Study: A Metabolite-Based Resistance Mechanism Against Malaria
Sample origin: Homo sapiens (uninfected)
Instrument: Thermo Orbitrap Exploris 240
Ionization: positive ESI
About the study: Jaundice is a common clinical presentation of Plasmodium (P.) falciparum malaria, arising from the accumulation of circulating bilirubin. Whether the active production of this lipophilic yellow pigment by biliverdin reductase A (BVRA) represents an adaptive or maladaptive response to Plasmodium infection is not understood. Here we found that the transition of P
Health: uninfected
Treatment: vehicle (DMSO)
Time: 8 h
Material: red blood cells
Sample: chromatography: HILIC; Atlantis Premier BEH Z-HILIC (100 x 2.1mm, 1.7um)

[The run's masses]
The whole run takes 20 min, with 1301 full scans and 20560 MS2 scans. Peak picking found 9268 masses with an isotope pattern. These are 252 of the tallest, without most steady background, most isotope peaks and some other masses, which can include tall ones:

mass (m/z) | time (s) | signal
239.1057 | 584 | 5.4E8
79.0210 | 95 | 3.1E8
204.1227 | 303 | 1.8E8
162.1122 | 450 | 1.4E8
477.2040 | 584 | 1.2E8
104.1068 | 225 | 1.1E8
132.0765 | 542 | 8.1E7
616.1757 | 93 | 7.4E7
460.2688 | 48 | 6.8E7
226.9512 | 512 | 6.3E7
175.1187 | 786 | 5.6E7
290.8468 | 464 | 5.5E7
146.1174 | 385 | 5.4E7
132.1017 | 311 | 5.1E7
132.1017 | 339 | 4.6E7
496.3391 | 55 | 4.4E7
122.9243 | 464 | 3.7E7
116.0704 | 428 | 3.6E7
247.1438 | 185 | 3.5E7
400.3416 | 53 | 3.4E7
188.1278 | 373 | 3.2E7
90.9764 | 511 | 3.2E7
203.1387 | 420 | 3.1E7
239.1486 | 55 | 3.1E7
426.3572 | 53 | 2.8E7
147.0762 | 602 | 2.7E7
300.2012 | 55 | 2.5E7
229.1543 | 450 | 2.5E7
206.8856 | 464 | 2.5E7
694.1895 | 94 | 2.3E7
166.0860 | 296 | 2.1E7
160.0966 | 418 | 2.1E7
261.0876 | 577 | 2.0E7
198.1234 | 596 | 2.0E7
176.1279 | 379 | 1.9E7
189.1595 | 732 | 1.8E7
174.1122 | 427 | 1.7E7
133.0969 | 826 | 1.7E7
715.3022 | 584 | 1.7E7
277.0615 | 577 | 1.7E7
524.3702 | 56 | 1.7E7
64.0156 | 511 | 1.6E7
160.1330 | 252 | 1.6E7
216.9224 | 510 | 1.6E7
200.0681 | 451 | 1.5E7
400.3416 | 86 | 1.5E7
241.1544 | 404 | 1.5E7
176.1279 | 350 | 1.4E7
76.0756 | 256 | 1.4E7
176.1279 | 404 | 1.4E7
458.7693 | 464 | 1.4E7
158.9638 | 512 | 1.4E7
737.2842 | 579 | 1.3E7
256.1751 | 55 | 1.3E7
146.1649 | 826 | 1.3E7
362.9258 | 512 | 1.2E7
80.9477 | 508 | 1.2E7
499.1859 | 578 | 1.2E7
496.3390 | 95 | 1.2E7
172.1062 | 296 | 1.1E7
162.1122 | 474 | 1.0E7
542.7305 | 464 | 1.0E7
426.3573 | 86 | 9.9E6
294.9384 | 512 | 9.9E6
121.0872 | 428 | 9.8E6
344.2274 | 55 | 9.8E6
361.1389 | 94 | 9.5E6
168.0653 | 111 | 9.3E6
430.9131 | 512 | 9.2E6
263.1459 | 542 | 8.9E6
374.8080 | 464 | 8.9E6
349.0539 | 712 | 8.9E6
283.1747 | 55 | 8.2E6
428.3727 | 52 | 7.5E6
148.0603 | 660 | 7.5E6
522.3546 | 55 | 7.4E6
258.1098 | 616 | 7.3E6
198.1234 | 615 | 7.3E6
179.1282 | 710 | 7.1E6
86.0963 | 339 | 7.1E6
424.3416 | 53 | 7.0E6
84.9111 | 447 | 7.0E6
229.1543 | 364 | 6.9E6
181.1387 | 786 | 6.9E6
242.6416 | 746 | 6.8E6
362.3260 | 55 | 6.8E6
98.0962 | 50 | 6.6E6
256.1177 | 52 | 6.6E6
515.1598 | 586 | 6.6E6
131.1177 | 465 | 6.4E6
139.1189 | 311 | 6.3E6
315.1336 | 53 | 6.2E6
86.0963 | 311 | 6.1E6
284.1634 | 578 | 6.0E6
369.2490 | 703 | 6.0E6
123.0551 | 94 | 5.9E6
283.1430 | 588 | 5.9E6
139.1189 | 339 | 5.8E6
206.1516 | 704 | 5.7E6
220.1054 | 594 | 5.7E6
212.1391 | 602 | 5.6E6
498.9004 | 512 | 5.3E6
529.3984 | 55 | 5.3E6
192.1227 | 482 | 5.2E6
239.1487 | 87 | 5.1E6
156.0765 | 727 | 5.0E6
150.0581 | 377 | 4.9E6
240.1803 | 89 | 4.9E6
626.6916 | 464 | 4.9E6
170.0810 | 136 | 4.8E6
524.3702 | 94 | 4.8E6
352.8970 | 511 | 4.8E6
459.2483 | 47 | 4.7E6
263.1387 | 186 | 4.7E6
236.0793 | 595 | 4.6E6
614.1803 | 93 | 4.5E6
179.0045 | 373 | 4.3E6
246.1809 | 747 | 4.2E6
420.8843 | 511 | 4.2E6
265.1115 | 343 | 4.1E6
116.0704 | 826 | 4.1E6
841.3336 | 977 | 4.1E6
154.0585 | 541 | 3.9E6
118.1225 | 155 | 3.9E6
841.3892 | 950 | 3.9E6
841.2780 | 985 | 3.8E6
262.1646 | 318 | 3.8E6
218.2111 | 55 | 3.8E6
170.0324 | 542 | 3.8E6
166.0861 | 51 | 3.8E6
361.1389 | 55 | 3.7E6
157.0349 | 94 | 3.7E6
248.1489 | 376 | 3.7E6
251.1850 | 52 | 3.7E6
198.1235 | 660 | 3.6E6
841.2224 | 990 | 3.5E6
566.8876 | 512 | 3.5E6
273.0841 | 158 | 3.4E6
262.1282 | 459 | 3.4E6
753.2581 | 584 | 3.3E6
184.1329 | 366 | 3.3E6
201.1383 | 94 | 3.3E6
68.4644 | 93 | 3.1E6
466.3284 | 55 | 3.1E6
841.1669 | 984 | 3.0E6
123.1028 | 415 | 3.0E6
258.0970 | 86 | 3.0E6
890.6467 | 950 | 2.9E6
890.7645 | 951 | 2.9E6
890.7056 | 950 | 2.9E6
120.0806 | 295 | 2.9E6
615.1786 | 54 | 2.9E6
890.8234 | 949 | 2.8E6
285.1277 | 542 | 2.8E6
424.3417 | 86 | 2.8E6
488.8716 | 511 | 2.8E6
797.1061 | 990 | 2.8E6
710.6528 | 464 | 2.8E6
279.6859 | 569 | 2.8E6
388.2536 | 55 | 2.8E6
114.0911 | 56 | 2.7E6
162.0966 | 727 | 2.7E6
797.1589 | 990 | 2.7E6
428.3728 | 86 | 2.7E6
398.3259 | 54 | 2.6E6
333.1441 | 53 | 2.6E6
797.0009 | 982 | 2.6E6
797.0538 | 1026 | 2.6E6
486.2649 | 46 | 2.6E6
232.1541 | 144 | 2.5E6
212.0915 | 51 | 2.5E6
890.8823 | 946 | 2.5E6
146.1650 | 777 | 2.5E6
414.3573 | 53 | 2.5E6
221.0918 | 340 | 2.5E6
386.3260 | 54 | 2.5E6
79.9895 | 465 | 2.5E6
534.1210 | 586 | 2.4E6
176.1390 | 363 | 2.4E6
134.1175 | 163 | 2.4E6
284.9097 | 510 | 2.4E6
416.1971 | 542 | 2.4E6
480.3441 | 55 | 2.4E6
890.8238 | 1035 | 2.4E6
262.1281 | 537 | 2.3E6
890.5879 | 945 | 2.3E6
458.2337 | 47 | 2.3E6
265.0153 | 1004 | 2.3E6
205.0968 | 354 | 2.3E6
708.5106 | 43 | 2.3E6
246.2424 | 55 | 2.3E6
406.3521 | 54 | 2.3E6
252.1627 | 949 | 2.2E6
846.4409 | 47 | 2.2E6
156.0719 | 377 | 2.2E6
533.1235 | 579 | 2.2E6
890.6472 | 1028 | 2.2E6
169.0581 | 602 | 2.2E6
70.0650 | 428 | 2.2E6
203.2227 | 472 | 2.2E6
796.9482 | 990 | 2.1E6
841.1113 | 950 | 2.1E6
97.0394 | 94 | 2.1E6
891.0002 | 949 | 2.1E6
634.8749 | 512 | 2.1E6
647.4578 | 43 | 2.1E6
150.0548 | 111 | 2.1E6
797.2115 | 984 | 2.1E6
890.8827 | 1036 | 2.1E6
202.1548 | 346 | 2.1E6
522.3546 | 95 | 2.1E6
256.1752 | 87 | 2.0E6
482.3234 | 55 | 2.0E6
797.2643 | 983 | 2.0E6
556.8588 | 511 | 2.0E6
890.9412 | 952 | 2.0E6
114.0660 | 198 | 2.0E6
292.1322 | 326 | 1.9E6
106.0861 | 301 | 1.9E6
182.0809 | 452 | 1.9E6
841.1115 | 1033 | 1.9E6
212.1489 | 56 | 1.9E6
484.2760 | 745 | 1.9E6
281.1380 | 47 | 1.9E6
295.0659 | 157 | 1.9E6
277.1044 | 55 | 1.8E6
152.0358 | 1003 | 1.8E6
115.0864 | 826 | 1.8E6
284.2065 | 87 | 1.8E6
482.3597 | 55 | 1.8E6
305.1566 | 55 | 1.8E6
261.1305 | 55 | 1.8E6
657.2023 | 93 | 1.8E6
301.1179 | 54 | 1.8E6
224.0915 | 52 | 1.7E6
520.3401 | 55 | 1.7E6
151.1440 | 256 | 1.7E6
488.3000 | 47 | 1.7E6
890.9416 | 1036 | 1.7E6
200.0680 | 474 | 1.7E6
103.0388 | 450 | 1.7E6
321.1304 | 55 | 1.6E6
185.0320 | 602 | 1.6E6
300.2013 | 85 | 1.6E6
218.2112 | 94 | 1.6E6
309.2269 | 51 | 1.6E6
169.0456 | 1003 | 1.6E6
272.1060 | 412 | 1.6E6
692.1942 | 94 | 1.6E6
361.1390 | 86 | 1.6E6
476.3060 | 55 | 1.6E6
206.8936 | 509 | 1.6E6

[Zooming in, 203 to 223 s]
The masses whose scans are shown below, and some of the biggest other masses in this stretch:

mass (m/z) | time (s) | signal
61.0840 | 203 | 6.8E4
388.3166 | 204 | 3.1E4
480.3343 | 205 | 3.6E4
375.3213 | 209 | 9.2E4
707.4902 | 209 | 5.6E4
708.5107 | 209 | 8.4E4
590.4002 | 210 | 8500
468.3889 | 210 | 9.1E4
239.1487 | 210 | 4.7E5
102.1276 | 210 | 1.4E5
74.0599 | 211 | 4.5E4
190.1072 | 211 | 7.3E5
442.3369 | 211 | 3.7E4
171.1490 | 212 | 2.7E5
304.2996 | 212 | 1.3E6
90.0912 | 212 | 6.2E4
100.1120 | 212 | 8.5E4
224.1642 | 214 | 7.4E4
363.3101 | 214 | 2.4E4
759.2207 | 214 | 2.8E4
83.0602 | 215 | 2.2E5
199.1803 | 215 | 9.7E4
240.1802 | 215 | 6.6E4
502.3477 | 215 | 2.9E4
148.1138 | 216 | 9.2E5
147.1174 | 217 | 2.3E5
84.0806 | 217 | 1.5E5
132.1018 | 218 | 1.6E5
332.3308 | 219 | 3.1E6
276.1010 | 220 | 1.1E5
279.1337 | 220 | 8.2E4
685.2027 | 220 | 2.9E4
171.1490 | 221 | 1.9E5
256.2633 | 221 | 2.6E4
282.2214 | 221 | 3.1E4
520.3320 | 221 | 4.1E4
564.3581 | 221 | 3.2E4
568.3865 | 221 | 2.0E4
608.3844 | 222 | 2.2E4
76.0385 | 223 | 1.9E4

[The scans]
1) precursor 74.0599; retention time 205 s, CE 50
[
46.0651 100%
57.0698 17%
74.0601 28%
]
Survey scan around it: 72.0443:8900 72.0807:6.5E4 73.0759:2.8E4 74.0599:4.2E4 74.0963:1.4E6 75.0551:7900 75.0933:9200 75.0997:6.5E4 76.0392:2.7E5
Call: Likely formula C3H7NO ([M+H]+, ion C3H8NO+). Confidence 0.98. The spectrum may be mixed.
Peaks: 46.0651: C2H8N+ (CO lost) | 74.0601: C3H8NO+ (precursor)
Ranked candidates for C3H7NO [M+H]+: Dimethylformamide, CN(C)C=O (49%) | N-Methylacetamide, CNC(C)=O (11%) | not listed (40%)

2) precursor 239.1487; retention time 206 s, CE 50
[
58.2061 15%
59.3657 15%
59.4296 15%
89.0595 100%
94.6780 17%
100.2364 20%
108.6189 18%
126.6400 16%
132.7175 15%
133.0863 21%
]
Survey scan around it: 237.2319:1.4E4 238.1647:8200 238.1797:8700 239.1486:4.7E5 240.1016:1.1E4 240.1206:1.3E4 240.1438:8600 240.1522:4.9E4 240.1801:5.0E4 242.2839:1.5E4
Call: Ion formula C10H23O6+; adduct and structure open. This scan alone may not settle the call. Some main peaks are unassigned, so the spectrum may be mixed.

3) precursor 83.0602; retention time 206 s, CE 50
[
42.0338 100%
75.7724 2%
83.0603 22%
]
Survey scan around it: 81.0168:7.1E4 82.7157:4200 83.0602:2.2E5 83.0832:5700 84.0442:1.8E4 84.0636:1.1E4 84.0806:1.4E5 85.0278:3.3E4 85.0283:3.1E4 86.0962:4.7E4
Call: Ion formula C4H7N2+; adduct and structure open. This scan alone may not settle the call. Confidence 0.98.
Peaks: 42.0338: C2H4N+ (C2H3N lost) | 83.0603: C4H7N2+ (precursor)

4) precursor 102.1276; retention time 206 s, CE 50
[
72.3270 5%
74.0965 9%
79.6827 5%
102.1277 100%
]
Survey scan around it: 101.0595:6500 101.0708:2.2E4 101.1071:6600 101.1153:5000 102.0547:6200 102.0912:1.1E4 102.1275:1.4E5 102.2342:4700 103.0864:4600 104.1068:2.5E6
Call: Ion formula C6H16N+; adduct and structure open. This scan alone may not settle the call.

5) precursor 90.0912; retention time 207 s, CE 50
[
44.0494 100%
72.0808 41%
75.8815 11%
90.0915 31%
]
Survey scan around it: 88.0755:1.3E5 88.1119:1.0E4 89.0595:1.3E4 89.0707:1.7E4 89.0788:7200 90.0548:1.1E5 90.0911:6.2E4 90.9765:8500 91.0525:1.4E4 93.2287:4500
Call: Likely formula C4H11NO ([M+H]+, ion C4H12NO+). Confidence 0.88. The spectrum may be mixed.
Peaks: 44.0494: C2H6N+ (C2H6O lost) | 72.0808: C4H10N+ (H2O lost) | 90.0915: C4H12NO+ (precursor)
Ranked candidates for C4H11NO [M+H]+: Dimethylethanolamine, CN(C)CCO (41%) | 2-(ethylamino)ethanol, CCNCCO (7%) | propan-2-yloxymethanamine, CC(C)OCN (3%) | not listed (49%)

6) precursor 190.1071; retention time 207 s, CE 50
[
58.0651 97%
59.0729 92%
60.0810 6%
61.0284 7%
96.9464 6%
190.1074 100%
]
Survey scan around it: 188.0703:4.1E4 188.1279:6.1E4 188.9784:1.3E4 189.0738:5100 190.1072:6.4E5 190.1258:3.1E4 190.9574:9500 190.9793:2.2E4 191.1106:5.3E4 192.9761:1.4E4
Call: Ion formula C8H16NO4+; adduct and structure open. Confidence 1.00. Likely class: Carboxylic acids and derivatives.
Peaks: 58.0651: C3H8N+ | 60.0810: C3H10N+ | 61.0284: C2H5O2+ | 190.1074: C8H16NO4+ (precursor)

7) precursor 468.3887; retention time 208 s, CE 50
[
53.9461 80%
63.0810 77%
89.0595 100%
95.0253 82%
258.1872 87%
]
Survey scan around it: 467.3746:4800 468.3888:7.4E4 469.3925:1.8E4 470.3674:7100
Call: Best ion formula, uncertain: C24H54NO7+. This scan alone may not settle the call. Some main peaks are unassigned, so the spectrum may be mixed.

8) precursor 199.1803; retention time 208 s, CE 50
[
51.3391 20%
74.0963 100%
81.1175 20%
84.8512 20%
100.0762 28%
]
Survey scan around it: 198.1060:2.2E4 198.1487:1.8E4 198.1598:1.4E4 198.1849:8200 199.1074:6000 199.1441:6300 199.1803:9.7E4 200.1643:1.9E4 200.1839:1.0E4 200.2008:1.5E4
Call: Likely formula C11H22N2O ([M+H]+, ion C11H23N2O+). Confidence 0.91. Likely class: Organic carbonic acids and derivatives.
Peaks: 74.0963: C4H12N+ | 100.0762: C5H10NO+ (C6H13N lost)
Ranked candidates for C11H22N2O [M+H]+: 3-cyclohexyl-1,1-diethylurea, CCN(CC)C(=O)NC1CCCCC1 (40%) | not listed (60%)

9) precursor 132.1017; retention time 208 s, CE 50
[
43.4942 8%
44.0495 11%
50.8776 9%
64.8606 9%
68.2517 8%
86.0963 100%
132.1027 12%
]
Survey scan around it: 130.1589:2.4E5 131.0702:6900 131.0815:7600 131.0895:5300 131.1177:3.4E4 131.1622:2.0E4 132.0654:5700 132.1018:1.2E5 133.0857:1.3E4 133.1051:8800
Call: Likely formula C6H13NO2 ([M+H]+, ion C6H14NO2+). Confidence 0.99. Likely class: Carboxylic acids and derivatives.
Peaks: 44.0495: C2H6N+ (C4H8O2 lost) | 86.0963: C5H12N+ (CH2O2 lost) | 132.1027: C6H14NO2+ (precursor)
Ranked candidates for C6H13NO2 [M+H]+: Leucine, CC(C)CC(N)C(=O)O (38%) | not listed (62%)

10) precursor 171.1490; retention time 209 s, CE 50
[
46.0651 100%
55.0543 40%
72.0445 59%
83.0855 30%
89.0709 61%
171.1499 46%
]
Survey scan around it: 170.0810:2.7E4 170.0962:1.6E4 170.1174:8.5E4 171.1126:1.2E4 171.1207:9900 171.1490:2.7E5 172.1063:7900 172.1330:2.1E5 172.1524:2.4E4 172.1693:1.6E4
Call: C9H18N2O, seen as [M+H]+; assigned to 3-Cyclohexyl-1,1-dimethylurea, CN(C)C(=O)NC1CCCCC1. Confidence 0.92. Likely class: Organic carbonic acids and derivatives.
Peaks: 46.0651: C2H8N+ | 55.0543: C4H7+ | 72.0445: C3H6NO+ (C6H13N lost) | 83.0855: C6H11+ from *C1CCCCC1 | 89.0709: C3H9N2O+ (C6H10 lost) | 171.1499: C9H19N2O+ (precursor)
Ranked candidates for C9H18N2O [M+H]+: 3-Cyclohexyl-1,1-dimethylurea, CN(C)C(=O)NC1CCCCC1 (92%) | not listed (8%)

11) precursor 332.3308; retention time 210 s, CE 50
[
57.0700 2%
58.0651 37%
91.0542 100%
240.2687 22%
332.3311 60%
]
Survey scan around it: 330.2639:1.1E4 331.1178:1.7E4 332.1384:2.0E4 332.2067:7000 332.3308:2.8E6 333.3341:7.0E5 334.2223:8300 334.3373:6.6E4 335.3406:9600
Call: Benzyl-dimethyl-tetradecylammonium, CCCCCCCCCCCCCC[N+](C)(C)Cc1ccccc1 or a close isomer (C23H42N, [M]+). Confidence 0.96. Likely class: Benzene and substituted derivatives.
Peaks: 58.0651: C3H8N+ | 91.0542: C7H7+ | 240.2687: C16H34N+ (C7H8 lost) | 332.3311: C23H42N+ (precursor)

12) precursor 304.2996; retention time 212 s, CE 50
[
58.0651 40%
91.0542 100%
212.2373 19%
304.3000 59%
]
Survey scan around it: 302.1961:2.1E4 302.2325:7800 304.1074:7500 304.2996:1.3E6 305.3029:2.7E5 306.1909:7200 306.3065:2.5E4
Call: Benzododecinium, CCCCCCCCCCCC[N+](C)(C)Cc1ccccc1 or a close isomer (C21H38N, [M]+). Confidence 0.97. Likely class: Benzene and substituted derivatives.
Peaks: 58.0651: C3H8N+ | 91.0542: C7H7+ | 212.2373: C14H30N+ (C7H8 lost) | 304.3000: C21H38N+ (precursor)

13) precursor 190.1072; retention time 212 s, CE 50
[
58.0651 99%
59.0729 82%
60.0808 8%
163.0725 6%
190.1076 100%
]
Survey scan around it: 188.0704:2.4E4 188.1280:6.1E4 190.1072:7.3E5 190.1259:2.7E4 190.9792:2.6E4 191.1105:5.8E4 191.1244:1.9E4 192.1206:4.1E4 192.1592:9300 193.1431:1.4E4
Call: Ion formula C8H16NO4+; adduct and structure open. Confidence 1.00. Likely class: Carboxylic acids and derivatives.
Peaks: 58.0651: C3H8N+ | 60.0808: C3H10N+ | 190.1076: C8H16NO4+ (precursor)

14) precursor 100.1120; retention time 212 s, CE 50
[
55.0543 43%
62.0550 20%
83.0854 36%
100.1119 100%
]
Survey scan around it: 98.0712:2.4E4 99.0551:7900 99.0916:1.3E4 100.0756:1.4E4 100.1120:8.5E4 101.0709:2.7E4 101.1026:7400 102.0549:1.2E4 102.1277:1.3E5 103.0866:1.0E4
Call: Ion formula C6H14N+; adduct and structure open. Confidence 1.00.
Peaks: 55.0543: C4H7+ (C2H7N lost) | 83.0854: C6H11+ (NH3 lost) | 100.1119: C6H14N+ (precursor)

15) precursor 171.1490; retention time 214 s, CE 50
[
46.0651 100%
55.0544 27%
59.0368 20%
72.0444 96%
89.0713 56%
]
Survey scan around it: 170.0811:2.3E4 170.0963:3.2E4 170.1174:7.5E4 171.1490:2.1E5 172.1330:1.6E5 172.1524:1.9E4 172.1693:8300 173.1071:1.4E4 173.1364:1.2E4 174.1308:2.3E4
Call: C9H18N2O, seen as [M+H]+; assigned to 3-Cyclohexyl-1,1-dimethylurea, CN(C)C(=O)NC1CCCCC1. Confidence 0.91. Likely class: Organic carbonic acids and derivatives.
Peaks: 46.0651: C2H8N+ | 55.0544: C4H7+ | 72.0444: C3H6NO+ (C6H13N lost) | 89.0713: C3H9N2O+ (C6H10 lost)
Ranked candidates for C9H18N2O [M+H]+: 3-Cyclohexyl-1,1-dimethylurea, CN(C)C(=O)NC1CCCCC1 (91%) | not listed (9%)

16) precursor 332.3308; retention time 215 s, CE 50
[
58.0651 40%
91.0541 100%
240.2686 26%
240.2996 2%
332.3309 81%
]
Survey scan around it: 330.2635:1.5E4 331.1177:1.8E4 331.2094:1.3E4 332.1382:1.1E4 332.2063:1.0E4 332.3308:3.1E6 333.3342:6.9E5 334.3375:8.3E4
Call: Benzyl-dimethyl-tetradecylammonium, CCCCCCCCCCCCCC[N+](C)(C)Cc1ccccc1 or a close isomer (C23H42N, [M]+). Confidence 0.97. Likely class: Benzene and substituted derivatives.
Peaks: 58.0651: C3H8N+ | 91.0541: C7H7+ | 240.2686: C16H34N+ (C7H8 lost) | 332.3309: C23H42N+ (precursor)

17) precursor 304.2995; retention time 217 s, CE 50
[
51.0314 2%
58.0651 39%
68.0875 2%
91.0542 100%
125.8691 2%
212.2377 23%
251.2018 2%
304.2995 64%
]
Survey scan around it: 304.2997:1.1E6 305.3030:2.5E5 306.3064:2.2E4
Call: Ion formula C21H38N+; adduct and structure open. Confidence 1.00. Likely class: Benzene and substituted derivatives.
Peaks: 58.0651: C3H8N+ | 91.0542: C7H7+ | 212.2377: C14H30N+ (C7H8 lost) | 304.2995: C21H38N+ (precursor)

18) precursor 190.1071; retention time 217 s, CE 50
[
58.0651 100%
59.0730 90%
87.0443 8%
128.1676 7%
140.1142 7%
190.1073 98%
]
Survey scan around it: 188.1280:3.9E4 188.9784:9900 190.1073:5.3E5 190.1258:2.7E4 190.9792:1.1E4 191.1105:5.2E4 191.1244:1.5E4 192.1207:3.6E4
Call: Ion formula C8H16NO4+; adduct and structure open. Confidence 0.98.
Peaks: 58.0651: C3H8N+ | 87.0443: C4H7O2+ | 190.1073: C8H16NO4+ (precursor)

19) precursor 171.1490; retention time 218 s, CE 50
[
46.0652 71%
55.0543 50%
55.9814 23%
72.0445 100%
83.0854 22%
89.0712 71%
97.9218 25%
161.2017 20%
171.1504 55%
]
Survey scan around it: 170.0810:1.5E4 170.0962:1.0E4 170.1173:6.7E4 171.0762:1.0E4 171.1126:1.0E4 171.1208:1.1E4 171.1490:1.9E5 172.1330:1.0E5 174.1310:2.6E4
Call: C9H18N2O, seen as [M+H]+; assigned to 3-Cyclohexyl-1,1-dimethylurea, CN(C)C(=O)NC1CCCCC1. Confidence 0.91. Likely class: Organic carbonic acids and derivatives.
Peaks: 46.0652: C2H8N+ | 55.0543: C4H7+ | 72.0445: C3H6NO+ (C6H13N lost) | 83.0854: C6H11+ from *C1CCCCC1 | 89.0712: C3H9N2O+ (C6H10 lost) | 171.1504: C9H19N2O+ (precursor)
Ranked candidates for C9H18N2O [M+H]+: 3-Cyclohexyl-1,1-dimethylurea, CN(C)C(=O)NC1CCCCC1 (91%) | not listed (9%)

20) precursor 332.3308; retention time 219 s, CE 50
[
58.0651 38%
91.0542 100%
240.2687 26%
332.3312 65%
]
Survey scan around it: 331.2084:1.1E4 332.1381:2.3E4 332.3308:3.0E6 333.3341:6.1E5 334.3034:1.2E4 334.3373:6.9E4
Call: Benzyl-dimethyl-tetradecylammonium, CCCCCCCCCCCCCC[N+](C)(C)Cc1ccccc1 or a close isomer (C23H42N, [M]+). Confidence 0.97. Likely class: Benzene and substituted derivatives.
Peaks: 58.0651: C3H8N+ | 91.0542: C7H7+ | 240.2687: C16H34N+ (C7H8 lost) | 332.3312: C23H42N+ (precursor)

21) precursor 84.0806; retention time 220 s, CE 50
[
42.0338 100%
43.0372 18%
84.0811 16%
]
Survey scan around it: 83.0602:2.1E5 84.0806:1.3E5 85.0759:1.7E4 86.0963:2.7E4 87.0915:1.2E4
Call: Ion formula C5H10N+; adduct and structure open. May be an in-source fragment. Confidence 0.98.
Peaks: 42.0338: C2H4N+ (C3H6 lost) | 84.0811: C5H10N+ (precursor)

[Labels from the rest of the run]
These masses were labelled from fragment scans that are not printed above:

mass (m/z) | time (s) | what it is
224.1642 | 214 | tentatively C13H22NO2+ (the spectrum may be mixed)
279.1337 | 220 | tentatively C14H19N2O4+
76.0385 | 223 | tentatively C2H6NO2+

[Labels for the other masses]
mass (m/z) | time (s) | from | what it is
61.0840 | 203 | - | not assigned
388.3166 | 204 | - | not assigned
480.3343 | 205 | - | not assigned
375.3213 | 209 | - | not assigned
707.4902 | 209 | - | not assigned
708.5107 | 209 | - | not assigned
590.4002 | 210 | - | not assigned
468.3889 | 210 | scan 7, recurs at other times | tentatively C24H54NO7+ (the spectrum may be mixed) (perhaps background, or a peak's tail)
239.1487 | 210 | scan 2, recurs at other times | probably C10H23O6+ (the spectrum may be mixed) (perhaps background, or a peak's tail)
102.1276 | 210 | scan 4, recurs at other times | probably C6H16N+ (perhaps background, or a peak's tail)
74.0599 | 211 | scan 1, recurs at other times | probably C3H7NO [M+H]+ (the spectrum may be mixed) (perhaps background, or a peak's tail)
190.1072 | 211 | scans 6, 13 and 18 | C8H16NO4+
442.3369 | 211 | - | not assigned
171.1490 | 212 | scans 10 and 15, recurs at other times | 3-Cyclohexyl-1,1-dimethylurea, C9H18N2O [M+H]+ (perhaps background, or a peak's tail)
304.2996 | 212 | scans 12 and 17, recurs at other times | Benzododecinium or an isomer, C21H38N [M]+, usually a lab contaminant (perhaps background, or a peak's tail)
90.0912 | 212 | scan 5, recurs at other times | probably C4H11NO [M+H]+ (the spectrum may be mixed) (perhaps background, or a peak's tail)
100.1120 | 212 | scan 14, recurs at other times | C6H14N+ (perhaps background, or a peak's tail)
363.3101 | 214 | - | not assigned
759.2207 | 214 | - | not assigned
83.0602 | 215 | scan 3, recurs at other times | probably C4H7N2+ (perhaps background, or a peak's tail)
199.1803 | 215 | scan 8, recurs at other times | probably C11H22N2O [M+H]+ (perhaps background, or a peak's tail)
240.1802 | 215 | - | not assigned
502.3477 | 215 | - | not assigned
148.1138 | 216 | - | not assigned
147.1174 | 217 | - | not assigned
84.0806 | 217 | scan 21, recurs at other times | C5H10N+ (perhaps background, or a peak's tail)
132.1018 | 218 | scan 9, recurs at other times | probably C6H13NO2 [M+H]+ (perhaps background, or a peak's tail)
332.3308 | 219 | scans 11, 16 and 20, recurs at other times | Benzyl-dimethyl-tetradecylammonium or an isomer, C23H42N [M]+, usually a lab contaminant (perhaps background, or a peak's tail)
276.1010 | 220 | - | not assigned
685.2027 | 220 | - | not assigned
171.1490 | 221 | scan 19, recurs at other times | 3-Cyclohexyl-1,1-dimethylurea, C9H18N2O [M+H]+ (perhaps background, or a peak's tail)
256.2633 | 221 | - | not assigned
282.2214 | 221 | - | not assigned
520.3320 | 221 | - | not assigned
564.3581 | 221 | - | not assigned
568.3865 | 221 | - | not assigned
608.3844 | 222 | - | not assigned